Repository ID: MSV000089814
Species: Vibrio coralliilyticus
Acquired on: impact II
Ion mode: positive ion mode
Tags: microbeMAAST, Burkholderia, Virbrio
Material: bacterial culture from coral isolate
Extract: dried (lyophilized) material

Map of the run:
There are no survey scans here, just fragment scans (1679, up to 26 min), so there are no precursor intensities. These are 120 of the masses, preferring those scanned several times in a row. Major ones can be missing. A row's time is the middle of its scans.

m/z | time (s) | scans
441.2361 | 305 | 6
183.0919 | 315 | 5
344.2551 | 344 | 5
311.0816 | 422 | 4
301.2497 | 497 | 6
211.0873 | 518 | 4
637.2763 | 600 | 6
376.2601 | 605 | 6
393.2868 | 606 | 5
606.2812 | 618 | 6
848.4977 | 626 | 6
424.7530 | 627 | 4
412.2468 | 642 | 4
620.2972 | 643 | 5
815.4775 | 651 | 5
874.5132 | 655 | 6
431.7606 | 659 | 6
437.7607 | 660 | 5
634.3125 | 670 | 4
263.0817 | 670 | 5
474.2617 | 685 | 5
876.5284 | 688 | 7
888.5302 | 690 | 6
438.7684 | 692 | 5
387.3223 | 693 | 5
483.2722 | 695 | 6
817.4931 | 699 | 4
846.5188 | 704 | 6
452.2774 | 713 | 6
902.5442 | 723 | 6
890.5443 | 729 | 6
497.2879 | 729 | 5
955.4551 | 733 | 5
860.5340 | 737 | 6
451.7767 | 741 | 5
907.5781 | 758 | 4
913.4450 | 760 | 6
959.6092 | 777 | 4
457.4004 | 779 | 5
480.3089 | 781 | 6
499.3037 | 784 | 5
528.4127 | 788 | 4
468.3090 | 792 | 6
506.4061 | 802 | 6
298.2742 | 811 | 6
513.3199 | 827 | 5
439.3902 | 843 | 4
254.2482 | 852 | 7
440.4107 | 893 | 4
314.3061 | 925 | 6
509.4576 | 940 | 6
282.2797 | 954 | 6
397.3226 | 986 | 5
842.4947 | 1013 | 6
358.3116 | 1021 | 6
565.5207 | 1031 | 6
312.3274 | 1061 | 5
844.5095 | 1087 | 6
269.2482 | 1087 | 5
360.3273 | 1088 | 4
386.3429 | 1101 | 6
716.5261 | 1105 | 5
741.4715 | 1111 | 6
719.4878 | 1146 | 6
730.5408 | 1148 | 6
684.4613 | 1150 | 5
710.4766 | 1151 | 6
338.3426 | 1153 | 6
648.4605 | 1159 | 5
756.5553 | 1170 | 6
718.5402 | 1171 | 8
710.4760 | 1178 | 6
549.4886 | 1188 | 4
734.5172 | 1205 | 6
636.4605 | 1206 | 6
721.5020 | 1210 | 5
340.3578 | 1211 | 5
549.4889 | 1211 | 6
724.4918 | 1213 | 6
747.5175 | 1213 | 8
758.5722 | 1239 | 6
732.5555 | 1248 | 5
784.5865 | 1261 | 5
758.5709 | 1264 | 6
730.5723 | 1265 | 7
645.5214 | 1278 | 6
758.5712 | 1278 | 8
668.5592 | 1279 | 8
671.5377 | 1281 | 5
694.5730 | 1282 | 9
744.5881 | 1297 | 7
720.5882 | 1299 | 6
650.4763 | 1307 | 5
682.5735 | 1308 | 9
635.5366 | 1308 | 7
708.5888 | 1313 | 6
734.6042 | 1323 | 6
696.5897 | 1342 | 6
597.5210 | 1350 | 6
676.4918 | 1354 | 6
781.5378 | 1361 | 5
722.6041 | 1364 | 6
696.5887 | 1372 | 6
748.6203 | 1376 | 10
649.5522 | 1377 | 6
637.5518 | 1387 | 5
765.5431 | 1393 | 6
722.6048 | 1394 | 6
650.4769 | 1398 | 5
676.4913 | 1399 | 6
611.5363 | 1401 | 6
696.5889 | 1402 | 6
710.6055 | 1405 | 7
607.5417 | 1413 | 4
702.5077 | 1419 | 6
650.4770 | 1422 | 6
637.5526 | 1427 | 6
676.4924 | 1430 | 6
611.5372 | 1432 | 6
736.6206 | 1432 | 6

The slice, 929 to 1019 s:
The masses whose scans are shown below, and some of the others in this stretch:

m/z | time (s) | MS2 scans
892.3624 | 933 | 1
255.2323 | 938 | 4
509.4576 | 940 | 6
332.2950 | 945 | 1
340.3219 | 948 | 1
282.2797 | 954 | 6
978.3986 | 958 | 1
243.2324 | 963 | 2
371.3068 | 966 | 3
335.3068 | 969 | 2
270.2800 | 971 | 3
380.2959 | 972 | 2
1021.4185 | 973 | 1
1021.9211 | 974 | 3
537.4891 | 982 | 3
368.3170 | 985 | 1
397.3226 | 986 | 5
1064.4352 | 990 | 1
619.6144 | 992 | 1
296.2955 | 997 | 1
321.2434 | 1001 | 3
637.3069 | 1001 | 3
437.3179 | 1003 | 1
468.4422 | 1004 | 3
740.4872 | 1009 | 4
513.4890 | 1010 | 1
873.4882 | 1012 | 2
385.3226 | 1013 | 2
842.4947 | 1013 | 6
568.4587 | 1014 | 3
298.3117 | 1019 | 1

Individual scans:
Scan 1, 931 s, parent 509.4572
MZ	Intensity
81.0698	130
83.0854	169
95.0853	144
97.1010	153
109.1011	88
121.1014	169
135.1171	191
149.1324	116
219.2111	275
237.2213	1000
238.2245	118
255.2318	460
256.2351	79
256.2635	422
Composition C32H61O4+; not identified further.
Peak assignments:
81.0698 = C6H9+
83.0854 = C6H11+
95.0853 = C7H11+
97.1010 = C7H13+
109.1011 = C8H13+
121.1014 = C9H13+
135.1171 = C10H15+
149.1324 = C11H17+
219.2111 = C16H27+
237.2213 = C16H29O+
255.2318 = C16H31O2+

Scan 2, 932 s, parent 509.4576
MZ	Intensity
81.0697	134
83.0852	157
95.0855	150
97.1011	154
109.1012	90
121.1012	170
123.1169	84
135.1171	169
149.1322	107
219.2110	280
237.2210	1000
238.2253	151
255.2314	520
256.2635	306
Composition C32H61O4+; not identified further.
Peak assignments:
81.0697 = C6H9+
83.0852 = C6H11+
95.0855 = C7H11+
97.1011 = C7H13+
109.1012 = C8H13+
121.1012 = C9H13+
123.1169 = C9H15+
135.1171 = C10H15+
149.1322 = C11H17+
219.2110 = C16H27+
237.2210 = C16H29O+
255.2314 = C16H31O2+

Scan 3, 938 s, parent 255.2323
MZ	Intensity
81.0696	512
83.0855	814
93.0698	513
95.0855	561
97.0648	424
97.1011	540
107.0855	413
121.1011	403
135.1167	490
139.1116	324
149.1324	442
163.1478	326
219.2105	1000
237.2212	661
Ion C16H31O2+, likely [M+H]+ of C16H30O2; structure open.
Candidates for C16H30O2 [M+H]+, with the chance of each:
5-hexadecanolide, CCCCCCCCCCCC1CCCC(=O)O1: 0.08
5-Dodecyldihydro-2(3H)-furanone, CCCCCCCCCCCCC1CCC(=O)O1: 0.04
6-isopentyl-9-methyl-5-decenoic acid, CC(C)CCC(=CCCCC(=O)O)CCC(C)C: 0.03
not listed: 0.85
Peak assignments:
81.0696 = C6H9+
83.0855 = C6H11+
93.0698 = C7H9+
95.0855 = C7H11+
97.0648 = C6H9O+
97.1011 = C7H13+
107.0855 = C8H11+
121.1011 = C9H13+
135.1167 = C10H15+
139.1116 = C9H15O+
219.2105 = C16H27+
237.2212 = C16H29O+

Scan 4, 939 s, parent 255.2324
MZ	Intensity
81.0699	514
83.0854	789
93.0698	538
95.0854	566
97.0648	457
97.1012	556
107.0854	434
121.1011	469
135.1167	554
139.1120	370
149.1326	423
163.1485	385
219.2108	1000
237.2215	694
Ion C16H31O2+, likely [M+H]+ of C16H30O2; structure open.
Candidates for C16H30O2 [M+H]+, with the chance of each:
5-hexadecanolide, CCCCCCCCCCCC1CCCC(=O)O1: 0.08
5-Dodecyldihydro-2(3H)-furanone, CCCCCCCCCCCCC1CCC(=O)O1: 0.04
6-isopentyl-9-methyl-5-decenoic acid, CC(C)CCC(=CCCCC(=O)O)CCC(C)C: 0.03
not listed: 0.85
Peak assignments:
81.0699 = C6H9+
83.0854 = C6H11+
93.0698 = C7H9+
95.0854 = C7H11+
97.0648 = C6H9O+
97.1012 = C7H13+
107.0854 = C8H11+
121.1011 = C9H13+
135.1167 = C10H15+
139.1120 = C9H15O+
219.2108 = C16H27+
237.2215 = C16H29O+

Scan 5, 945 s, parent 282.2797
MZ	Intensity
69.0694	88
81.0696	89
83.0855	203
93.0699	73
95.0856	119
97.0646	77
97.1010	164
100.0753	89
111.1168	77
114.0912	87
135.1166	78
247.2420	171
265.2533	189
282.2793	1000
Lipid FA 18:1 amide (C18H35NO, [M+H]+), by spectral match.
Peak assignments:
81.0696 = C6H9+
83.0855 = C6H11+
93.0699 = C7H9+
95.0856 = C7H11+
97.0646 = C6H9O+
97.1010 = C7H13+
100.0753 = C5H10NO+
111.1168 = C8H15+
114.0912 = C6H12NO+
135.1166 = C10H15+
247.2420 = C18H31+
265.2533 = C18H33O+
282.2793 = C18H36NO+ (precursor)

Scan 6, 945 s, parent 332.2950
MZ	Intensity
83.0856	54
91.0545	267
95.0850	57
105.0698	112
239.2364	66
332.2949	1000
Composition C22H38NO+; not identified further.
Peak assignments:
83.0856 = C6H11+
91.0545 = C7H7+
95.0850 = C7H11+
105.0698 = C8H9+
239.2364 = C16H31O+
332.2949 = C22H38NO+ (precursor)

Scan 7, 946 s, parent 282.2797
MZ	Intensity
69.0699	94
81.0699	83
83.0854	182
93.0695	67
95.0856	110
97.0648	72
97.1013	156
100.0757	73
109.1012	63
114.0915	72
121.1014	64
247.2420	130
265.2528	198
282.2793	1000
Composition C18H36NO+; not identified further. Likely class: Fatty Acyls.
Peak assignments:
69.0699 = C5H9+
81.0699 = C6H9+
83.0854 = C6H11+
93.0695 = C7H9+
95.0856 = C7H11+
97.0648 = C6H9O+
97.1013 = C7H13+
100.0757 = C5H10NO+
109.1012 = C8H13+
114.0915 = C6H12NO+
121.1014 = C9H13+
247.2420 = C18H31+
265.2528 = C18H33O+
282.2793 = C18H36NO+ (precursor)

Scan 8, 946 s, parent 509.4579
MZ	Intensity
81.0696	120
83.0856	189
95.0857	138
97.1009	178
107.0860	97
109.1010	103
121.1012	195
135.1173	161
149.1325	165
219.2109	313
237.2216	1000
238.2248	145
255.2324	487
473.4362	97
Appears at about the same time as scan 3, and together they fit one molecule, C16H30O2, as [M+H]+ there and [2M+H]+ here. So this ion is probably C32H61O4+.
Peak assignments:
81.0696 = C6H9+
83.0856 = C6H11+
95.0857 = C7H11+
97.1009 = C7H13+
107.0860 = C8H11+
109.1010 = C8H13+
121.1012 = C9H13+
135.1173 = C10H15+
149.1325 = C11H17+
219.2109 = C16H27+
237.2216 = C16H29O+
255.2324 = C16H31O2+
473.4362 = C32H57O2+

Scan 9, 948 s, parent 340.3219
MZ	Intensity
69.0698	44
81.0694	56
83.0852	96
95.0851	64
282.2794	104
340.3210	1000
Composition C21H42NO2+; not identified further.
Peak assignments:
69.0698 = C5H9+
81.0694 = C6H9+
83.0852 = C6H11+
95.0851 = C7H11+
282.2794 = C18H36NO+
340.3210 = C21H42NO2+ (precursor)

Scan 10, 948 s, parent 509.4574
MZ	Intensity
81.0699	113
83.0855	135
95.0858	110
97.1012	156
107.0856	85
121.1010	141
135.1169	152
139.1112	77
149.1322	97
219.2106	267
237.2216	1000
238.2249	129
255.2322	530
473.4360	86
Comes out with scan 3, and together they fit one molecule, C16H30O2, as [M+H]+ there and [2M+H]+ here. The ion is then C32H61O4+.
Peak assignments:
81.0699 = C6H9+
83.0855 = C6H11+
95.0858 = C7H11+
97.1012 = C7H13+
107.0856 = C8H11+
121.1010 = C9H13+
135.1169 = C10H15+
139.1112 = C9H15O+
149.1322 = C11H17+
219.2106 = C16H27+
237.2216 = C16H29O+
255.2322 = C16H31O2+
473.4360 = C32H57O2+

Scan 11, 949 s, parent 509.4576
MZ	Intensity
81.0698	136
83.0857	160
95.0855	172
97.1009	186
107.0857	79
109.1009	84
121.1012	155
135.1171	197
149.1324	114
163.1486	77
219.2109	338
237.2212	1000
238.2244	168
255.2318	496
Comes out with scan 3, and the two masses fit one molecule, C16H30O2, as [M+H]+ there and [2M+H]+ here. That would make the ion C32H61O4+.
Peak assignments:
81.0698 = C6H9+
83.0857 = C6H11+
95.0855 = C7H11+
97.1009 = C7H13+
107.0857 = C8H11+
109.1009 = C8H13+
121.1012 = C9H13+
135.1171 = C10H15+
149.1324 = C11H17+
163.1486 = C12H19+
219.2109 = C16H27+
237.2212 = C16H29O+
255.2318 = C16H31O2+

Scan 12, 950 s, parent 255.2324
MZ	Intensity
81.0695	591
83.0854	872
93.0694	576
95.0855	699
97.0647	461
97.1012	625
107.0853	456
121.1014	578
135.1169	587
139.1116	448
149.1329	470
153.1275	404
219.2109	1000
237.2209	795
Composition C16H31O2+; not identified further.
Peak assignments:
81.0695 = C6H9+
83.0854 = C6H11+
93.0694 = C7H9+
95.0855 = C7H11+
97.0647 = C6H9O+
97.1012 = C7H13+
107.0853 = C8H11+
121.1014 = C9H13+
135.1169 = C10H15+
139.1116 = C9H15O+
153.1275 = C10H17O+
219.2109 = C16H27+
237.2209 = C16H29O+

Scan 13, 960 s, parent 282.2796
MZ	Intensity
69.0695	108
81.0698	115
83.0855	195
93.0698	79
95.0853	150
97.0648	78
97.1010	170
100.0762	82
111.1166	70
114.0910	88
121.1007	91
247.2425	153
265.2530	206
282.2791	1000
[M+H]+ of FA 18:1 amide, C18H35NO; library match, given at the level the spectrum supports.
Peak assignments:
69.0695 = C5H9+
81.0698 = C6H9+
83.0855 = C6H11+
93.0698 = C7H9+
95.0853 = C7H11+
97.1010 = C7H13+
100.0762 = C5H10NO+
111.1166 = C8H15+
114.0910 = C6H12NO+
121.1007 = C9H13+
247.2425 = C18H31+
265.2530 = C18H33O+
282.2791 = C18H36NO+ (precursor)

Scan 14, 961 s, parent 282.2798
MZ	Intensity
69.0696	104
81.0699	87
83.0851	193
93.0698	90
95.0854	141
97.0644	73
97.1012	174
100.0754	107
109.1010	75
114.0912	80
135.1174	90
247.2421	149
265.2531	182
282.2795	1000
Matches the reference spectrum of FA 18:1 amide: C18H35NO, ion [M+H]+.
Peak assignments:
69.0696 = C5H9+
81.0699 = C6H9+
83.0851 = C6H11+
93.0698 = C7H9+
95.0854 = C7H11+
97.0644 = C6H9O+
97.1012 = C7H13+
100.0754 = C5H10NO+
109.1010 = C8H13+
114.0912 = C6H12NO+
135.1174 = C10H15+
247.2421 = C18H31+
265.2531 = C18H33O+
282.2795 = C18H36NO+ (precursor)

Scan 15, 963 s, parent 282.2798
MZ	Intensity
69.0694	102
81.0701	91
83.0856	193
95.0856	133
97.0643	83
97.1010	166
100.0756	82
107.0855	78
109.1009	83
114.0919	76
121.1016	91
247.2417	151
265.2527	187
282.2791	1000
C18H35NO, seen as [M+H]+: FA 18:1 amide. (fatty acid amide).
Peak assignments:
81.0701 = C6H9+
83.0856 = C6H11+
95.0856 = C7H11+
97.0643 = C6H9O+
97.1010 = C7H13+
100.0756 = C5H10NO+
107.0855 = C8H11+
109.1009 = C8H13+
114.0919 = C6H12NO+
121.1016 = C9H13+
247.2417 = C18H31+
265.2527 = C18H33O+
282.2791 = C18H36NO+ (precursor)

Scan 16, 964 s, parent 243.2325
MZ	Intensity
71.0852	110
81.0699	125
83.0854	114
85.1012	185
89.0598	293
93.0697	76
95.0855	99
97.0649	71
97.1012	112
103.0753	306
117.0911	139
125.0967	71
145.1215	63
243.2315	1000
Tentatively the lipid FA 15:0 (C15H30O2, [M+H]+).
Peak assignments:
71.0852 = C5H11+
81.0699 = C6H9+
83.0854 = C6H11+
85.1012 = C6H13+
93.0697 = C7H9+
95.0855 = C7H11+
97.0649 = C6H9O+
97.1012 = C7H13+
103.0753 = C5H11O2+
117.0911 = C6H13O2+
125.0967 = C8H13O+
145.1215 = C8H17O2+
243.2315 = C15H31O2+ (precursor)

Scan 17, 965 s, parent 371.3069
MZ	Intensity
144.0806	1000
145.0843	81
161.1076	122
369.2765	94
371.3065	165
[M+H]+ of C24H38N2O; probably tryptamine-C14:0, CCCCCCCCCCCCCC(=O)NCCc1c[nH]c2ccccc12 or a near isomer. Likely class: Indoles and derivatives.
Candidates for C24H38N2O [M+H]+, with the chance of each:
tryptamine-C14:0, CCCCCCCCCCCCCC(=O)NCCc1c[nH]c2ccccc12: 0.47
not listed: 0.53
Peak assignments:
144.0806 = C10H10N+
161.1076 = C10H13N2+
371.3065 = C24H39N2O+ (precursor)

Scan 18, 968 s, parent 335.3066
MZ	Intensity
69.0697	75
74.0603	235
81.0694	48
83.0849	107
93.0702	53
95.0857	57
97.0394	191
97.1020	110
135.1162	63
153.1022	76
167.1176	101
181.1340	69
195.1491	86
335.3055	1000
Ion formula probably C21H39N2O+.
Candidates for C21H38N2O [M+H]+, with the chance of each:
2-cyano-N-octadec-9-enylacetamide, CCCCCCCCC=CCCCCCCCCNC(=O)CC#N: 0.43
N-(2-cyanoethyl)octadec-9-enamide, CCCCCCCCC=CCCCCCCCC(=O)NCCC#N: 0.11
not listed: 0.46
Peak assignments:
69.0697 = C5H9+
74.0603 = C3H8NO+
81.0694 = C6H9+
83.0849 = C6H11+
93.0702 = C7H9+
95.0857 = C7H11+
97.0394 = C4H5N2O+
97.1020 = C7H13+
135.1162 = C10H15+
153.1022 = C8H13N2O+
167.1176 = C9H15N2O+
181.1340 = C10H17N2O+
195.1491 = C11H19N2O+
335.3055 = C21H39N2O+ (precursor)

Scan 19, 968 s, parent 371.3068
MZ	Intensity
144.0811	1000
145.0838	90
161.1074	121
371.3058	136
[M+H]+ of C24H38N2O; probably tryptamine-C14:0, CCCCCCCCCCCCCC(=O)NCCc1c[nH]c2ccccc12 or a near isomer. Likely class: Indoles and derivatives.
Candidates for C24H38N2O [M+H]+, with the chance of each:
tryptamine-C14:0, CCCCCCCCCCCCCC(=O)NCCc1c[nH]c2ccccc12: 0.47
not listed: 0.53
Peak assignments:
144.0811 = C10H10N+
161.1074 = C10H13N2+
371.3058 = C24H39N2O+ (precursor)

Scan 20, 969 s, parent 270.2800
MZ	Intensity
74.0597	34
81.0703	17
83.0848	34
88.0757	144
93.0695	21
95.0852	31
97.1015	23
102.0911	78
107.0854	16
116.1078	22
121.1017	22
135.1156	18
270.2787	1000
Ion C17H36NO+, likely [M+H]+ of C17H35NO; structure open. Likely class: Fatty Acyls.
Candidates for C17H35NO [M+H]+, with the chance of each:
Heptadecanamide, CCCCCCCCCCCCCCCCC(N)=O: 0.48
not listed: 0.52
Peak assignments:
74.0597 = C3H8NO+
81.0703 = C6H9+
83.0848 = C6H11+
88.0757 = C4H10NO+
93.0695 = C7H9+
95.0852 = C7H11+
97.1015 = C7H13+
102.0911 = C5H12NO+
107.0854 = C8H11+
116.1078 = C6H14NO+
121.1017 = C9H13+
270.2787 = C17H36NO+ (precursor)

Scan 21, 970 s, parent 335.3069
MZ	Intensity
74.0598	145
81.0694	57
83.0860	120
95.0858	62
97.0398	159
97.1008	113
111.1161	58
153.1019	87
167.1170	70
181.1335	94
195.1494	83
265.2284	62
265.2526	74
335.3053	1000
Ion formula probably C21H39N2O+.
Candidates for C21H38N2O [M+H]+, with the chance of each:
2-cyano-N-octadec-9-enylacetamide, CCCCCCCCC=CCCCCCCCCNC(=O)CC#N: 0.43
N-(2-cyanoethyl)octadec-9-enamide, CCCCCCCCC=CCCCCCCCC(=O)NCCC#N: 0.11
not listed: 0.46
Peak assignments:
74.0598 = C3H8NO+
81.0694 = C6H9+
83.0860 = C6H11+
95.0858 = C7H11+
97.0398 = C4H5N2O+
97.1008 = C7H13+
111.1161 = C8H15+
153.1019 = C8H13N2O+
167.1170 = C9H15N2O+
181.1335 = C10H17N2O+
195.1494 = C11H19N2O+
265.2284 = C16H29N2O+
265.2526 = C18H33O+
335.3053 = C21H39N2O+ (precursor)

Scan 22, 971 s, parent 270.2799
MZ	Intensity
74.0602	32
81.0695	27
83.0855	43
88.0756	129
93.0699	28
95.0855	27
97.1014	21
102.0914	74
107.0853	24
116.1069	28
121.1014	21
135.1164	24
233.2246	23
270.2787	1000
Ion C17H36NO+, likely [M+H]+ of C17H35NO; structure open. Likely class: Fatty Acyls.
Candidates for C17H35NO [M+H]+, with the chance of each:
Heptadecanamide, CCCCCCCCCCCCCCCCC(N)=O: 0.48
not listed: 0.52
Peak assignments:
74.0602 = C3H8NO+
81.0695 = C6H9+
83.0855 = C6H11+
88.0756 = C4H10NO+
93.0699 = C7H9+
95.0855 = C7H11+
97.1014 = C7H13+
102.0914 = C5H12NO+
107.0853 = C8H11+
116.1069 = C6H14NO+
121.1014 = C9H13+
135.1164 = C10H15+
270.2787 = C17H36NO+ (precursor)

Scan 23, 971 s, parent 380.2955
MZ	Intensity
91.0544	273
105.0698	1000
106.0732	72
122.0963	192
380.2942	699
Ion C26H38NO+, likely [M+H]+ of C26H37NO; structure open. Likely class: Fatty Acyls.
Peak assignments:
91.0544 = C7H7+
105.0698 = C8H9+
122.0963 = C8H12N+
380.2942 = C26H38NO+ (precursor)

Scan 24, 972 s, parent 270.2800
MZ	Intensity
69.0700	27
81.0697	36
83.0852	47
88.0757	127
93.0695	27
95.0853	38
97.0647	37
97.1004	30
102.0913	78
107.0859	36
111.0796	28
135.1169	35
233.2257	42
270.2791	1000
Ion C17H36NO+, likely [M+H]+ of C17H35NO; structure open. Likely class: Fatty Acyls.
Candidates for C17H35NO [M+H]+, with the chance of each:
Heptadecanamide, CCCCCCCCCCCCCCCCC(N)=O: 0.48
not listed: 0.52
Peak assignments:
69.0700 = C5H9+
81.0697 = C6H9+
83.0852 = C6H11+
88.0757 = C4H10NO+
93.0695 = C7H9+
95.0853 = C7H11+
97.0647 = C6H9O+
97.1004 = C7H13+
102.0913 = C5H12NO+
107.0859 = C8H11+
111.0796 = C7H11O+
135.1169 = C10H15+
270.2791 = C17H36NO+ (precursor)

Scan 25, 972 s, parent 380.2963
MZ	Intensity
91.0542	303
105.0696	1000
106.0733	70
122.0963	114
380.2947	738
Ion C26H38NO+, likely [M+H]+ of C26H37NO; structure open. Likely class: Fatty Acyls.
Peak assignments:
91.0542 = C7H7+
105.0696 = C8H9+
122.0963 = C8H12N+
380.2947 = C26H38NO+ (precursor)

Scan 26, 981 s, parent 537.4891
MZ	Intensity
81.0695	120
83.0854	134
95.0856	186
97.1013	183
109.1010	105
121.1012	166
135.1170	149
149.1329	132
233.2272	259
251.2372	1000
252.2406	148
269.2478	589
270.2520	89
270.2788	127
Composition C34H65O4+; not identified further. Likely class: Fatty Acyls.
Peak assignments:
81.0695 = C6H9+
83.0854 = C6H11+
95.0856 = C7H11+
97.1013 = C7H13+
109.1010 = C8H13+
121.1012 = C9H13+
135.1170 = C10H15+
149.1329 = C11H17+
233.2272 = C17H29+
251.2372 = C17H31O+
269.2478 = C17H33O2+

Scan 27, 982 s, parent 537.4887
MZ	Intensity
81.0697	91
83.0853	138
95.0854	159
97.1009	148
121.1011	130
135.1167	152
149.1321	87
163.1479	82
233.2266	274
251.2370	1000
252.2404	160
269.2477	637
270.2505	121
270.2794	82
Composition C34H65O4+; not identified further. Likely class: Fatty Acyls.
Peak assignments:
81.0697 = C6H9+
83.0853 = C6H11+
95.0854 = C7H11+
97.1009 = C7H13+
121.1011 = C9H13+
135.1167 = C10H15+
149.1321 = C11H17+
163.1479 = C12H19+
233.2266 = C17H29+
251.2370 = C17H31O+
269.2477 = C17H33O2+

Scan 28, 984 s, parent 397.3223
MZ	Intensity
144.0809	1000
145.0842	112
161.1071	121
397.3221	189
Ion C26H41N2O+, likely [M+H]+ of C26H40N2O; structure open. Likely class: Indoles and derivatives.
Peak assignments:
144.0809 = C10H10N+
161.1071 = C10H13N2+
397.3221 = C26H41N2O+ (precursor)

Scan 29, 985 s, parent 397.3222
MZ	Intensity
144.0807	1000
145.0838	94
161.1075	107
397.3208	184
Ion C26H41N2O+, likely [M+H]+ of C26H40N2O; structure open. Likely class: Indoles and derivatives.
Peak assignments:
144.0807 = C10H10N+
161.1075 = C10H13N2+
397.3208 = C26H41N2O+ (precursor)

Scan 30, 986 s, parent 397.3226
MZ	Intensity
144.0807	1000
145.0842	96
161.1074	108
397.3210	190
Ion C26H41N2O+, likely [M+H]+ of C26H40N2O; structure open. Likely class: Indoles and derivatives.
Peak assignments:
144.0807 = C10H10N+
161.1074 = C10H13N2+
397.3210 = C26H41N2O+ (precursor)

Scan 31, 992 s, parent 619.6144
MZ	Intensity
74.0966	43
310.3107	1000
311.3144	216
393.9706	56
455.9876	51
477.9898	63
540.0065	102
Ion formula probably C40H79N2O2+. A better scan would help confirm this.
Peak assignments:
74.0966 = C4H12N+
310.3107 = C20H40NO+

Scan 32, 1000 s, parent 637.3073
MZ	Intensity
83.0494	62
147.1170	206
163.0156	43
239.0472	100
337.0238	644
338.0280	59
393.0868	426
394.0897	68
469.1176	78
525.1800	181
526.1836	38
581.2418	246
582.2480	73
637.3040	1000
Ion C33H51O8P2+, likely [M+H]+ of C33H50O8P2; structure open. Likely class: Organic phosphoric acids and derivatives.
Candidates for C33H50O8P2 [M+H]+, with the chance of each:
CC(C)(C)c1ccc(OP2(=O)OCC3(CO2)COP(=O)(Oc2ccc(C(C)(C)C)cc2C(C)(C)C)OC3)c(C(C)(C)C)c1: 0.48
not listed: 0.52
Peak assignments:
83.0494 = C5H7O+
147.1170 = C11H15+
163.0156 = C5H8O4P+
239.0472 = C11H12O4P+
337.0238 = C11H15O8P2+
393.0868 = C15H23O8P2+
469.1176 = C21H27O8P2+
525.1800 = C25H35O8P2+
581.2418 = C29H43O8P2+
637.3040 = C33H51O8P2+ (precursor)

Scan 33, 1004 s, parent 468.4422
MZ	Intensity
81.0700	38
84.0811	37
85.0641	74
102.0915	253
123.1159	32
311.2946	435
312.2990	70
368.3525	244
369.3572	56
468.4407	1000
Tentatively CCCCCCCCCCCCCCCCCC(=O)OCCN1C(C)(C)CC(O)CC1(C)C or a related isomer (C29H57NO3, [M+H]+).
Peak assignments:
81.0700 = C6H9+
84.0811 = C5H10N+
85.0641 = C5H9O+
102.0915 = C5H12NO+
123.1159 = C9H15+
311.2946 = C20H39O2+
368.3525 = C23H46NO2+
468.4407 = C29H58NO3+ (precursor)

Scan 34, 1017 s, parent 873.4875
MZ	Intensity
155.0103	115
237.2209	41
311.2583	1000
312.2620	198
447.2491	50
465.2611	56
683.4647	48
Ion C41H79O15P2+, likely [M+H]+ of C41H78O15P2; structure open. Likely class: Glycerophospholipids.
Candidates for C41H78O15P2 [M+H]+, with the chance of each:
CCCCCCC=CCCCCCCCC(=O)OCC(O)COP(=O)(O)OCC(O)COP(=O)(O)OCC(O)COC(=O)CCCCCCCC=CCCCCCC: 0.20
not listed: 0.80
Peak assignments:
155.0103 = C3H8O5P+
237.2209 = C16H29O+
311.2583 = C19H35O3+
447.2491 = C22H40O7P+
683.4647 = C38H68O8P+

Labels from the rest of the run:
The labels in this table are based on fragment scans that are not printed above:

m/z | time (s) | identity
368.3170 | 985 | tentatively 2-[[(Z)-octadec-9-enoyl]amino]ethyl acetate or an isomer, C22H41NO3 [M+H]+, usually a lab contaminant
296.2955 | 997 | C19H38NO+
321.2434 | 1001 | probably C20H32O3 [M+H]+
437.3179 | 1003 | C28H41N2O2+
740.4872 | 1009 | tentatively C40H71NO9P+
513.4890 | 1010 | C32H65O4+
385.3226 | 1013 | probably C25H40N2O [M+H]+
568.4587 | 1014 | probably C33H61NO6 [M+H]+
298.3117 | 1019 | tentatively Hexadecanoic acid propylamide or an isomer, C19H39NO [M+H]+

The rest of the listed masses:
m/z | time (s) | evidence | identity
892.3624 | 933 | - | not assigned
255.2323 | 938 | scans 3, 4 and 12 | probably C16H30O2 [M+H]+
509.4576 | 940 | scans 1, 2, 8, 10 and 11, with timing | probably [2M+H]+ of the molecule that gives 255.2323 (C16H30O2)
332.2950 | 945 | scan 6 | C22H38NO+
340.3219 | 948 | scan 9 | C21H42NO2+
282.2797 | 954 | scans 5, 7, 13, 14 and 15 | putatively FA 18:1 amide, C18H35NO [M+H]+, usually a lab contaminant
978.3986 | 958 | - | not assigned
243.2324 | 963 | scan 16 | tentatively FA 15:0, C15H30O2 [M+H]+
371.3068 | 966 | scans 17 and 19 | likely tryptamine-C14:0 or an isomer, C24H38N2O [M+H]+
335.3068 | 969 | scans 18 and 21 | tentatively C21H39N2O+
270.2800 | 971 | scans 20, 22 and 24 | probably C17H35NO [M+H]+
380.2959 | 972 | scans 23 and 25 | probably C26H37NO [M+H]+
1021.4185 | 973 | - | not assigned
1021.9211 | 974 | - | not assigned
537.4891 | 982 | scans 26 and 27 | C34H65O4+
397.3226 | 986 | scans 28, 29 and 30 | probably C26H40N2O [M+H]+
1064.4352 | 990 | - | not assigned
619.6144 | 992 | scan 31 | tentatively C40H79N2O2+
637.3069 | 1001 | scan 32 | probably C33H50O8P2 [M+H]+
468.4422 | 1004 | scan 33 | tentatively CCCCCCCCCCCCCCCCCC(=O)OCCN1C(C)(C)CC(O)CC1(C)C or an isomer, C29H57NO3 [M+H]+, usually a lab contaminant
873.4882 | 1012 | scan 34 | probably C41H78O15P2 [M+H]+
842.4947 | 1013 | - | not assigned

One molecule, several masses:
- At 938 s, 2 masses probably come from one molecule, C16H30O2: 255.2323 [M+H]+ and 509.4576 [2M+H]+.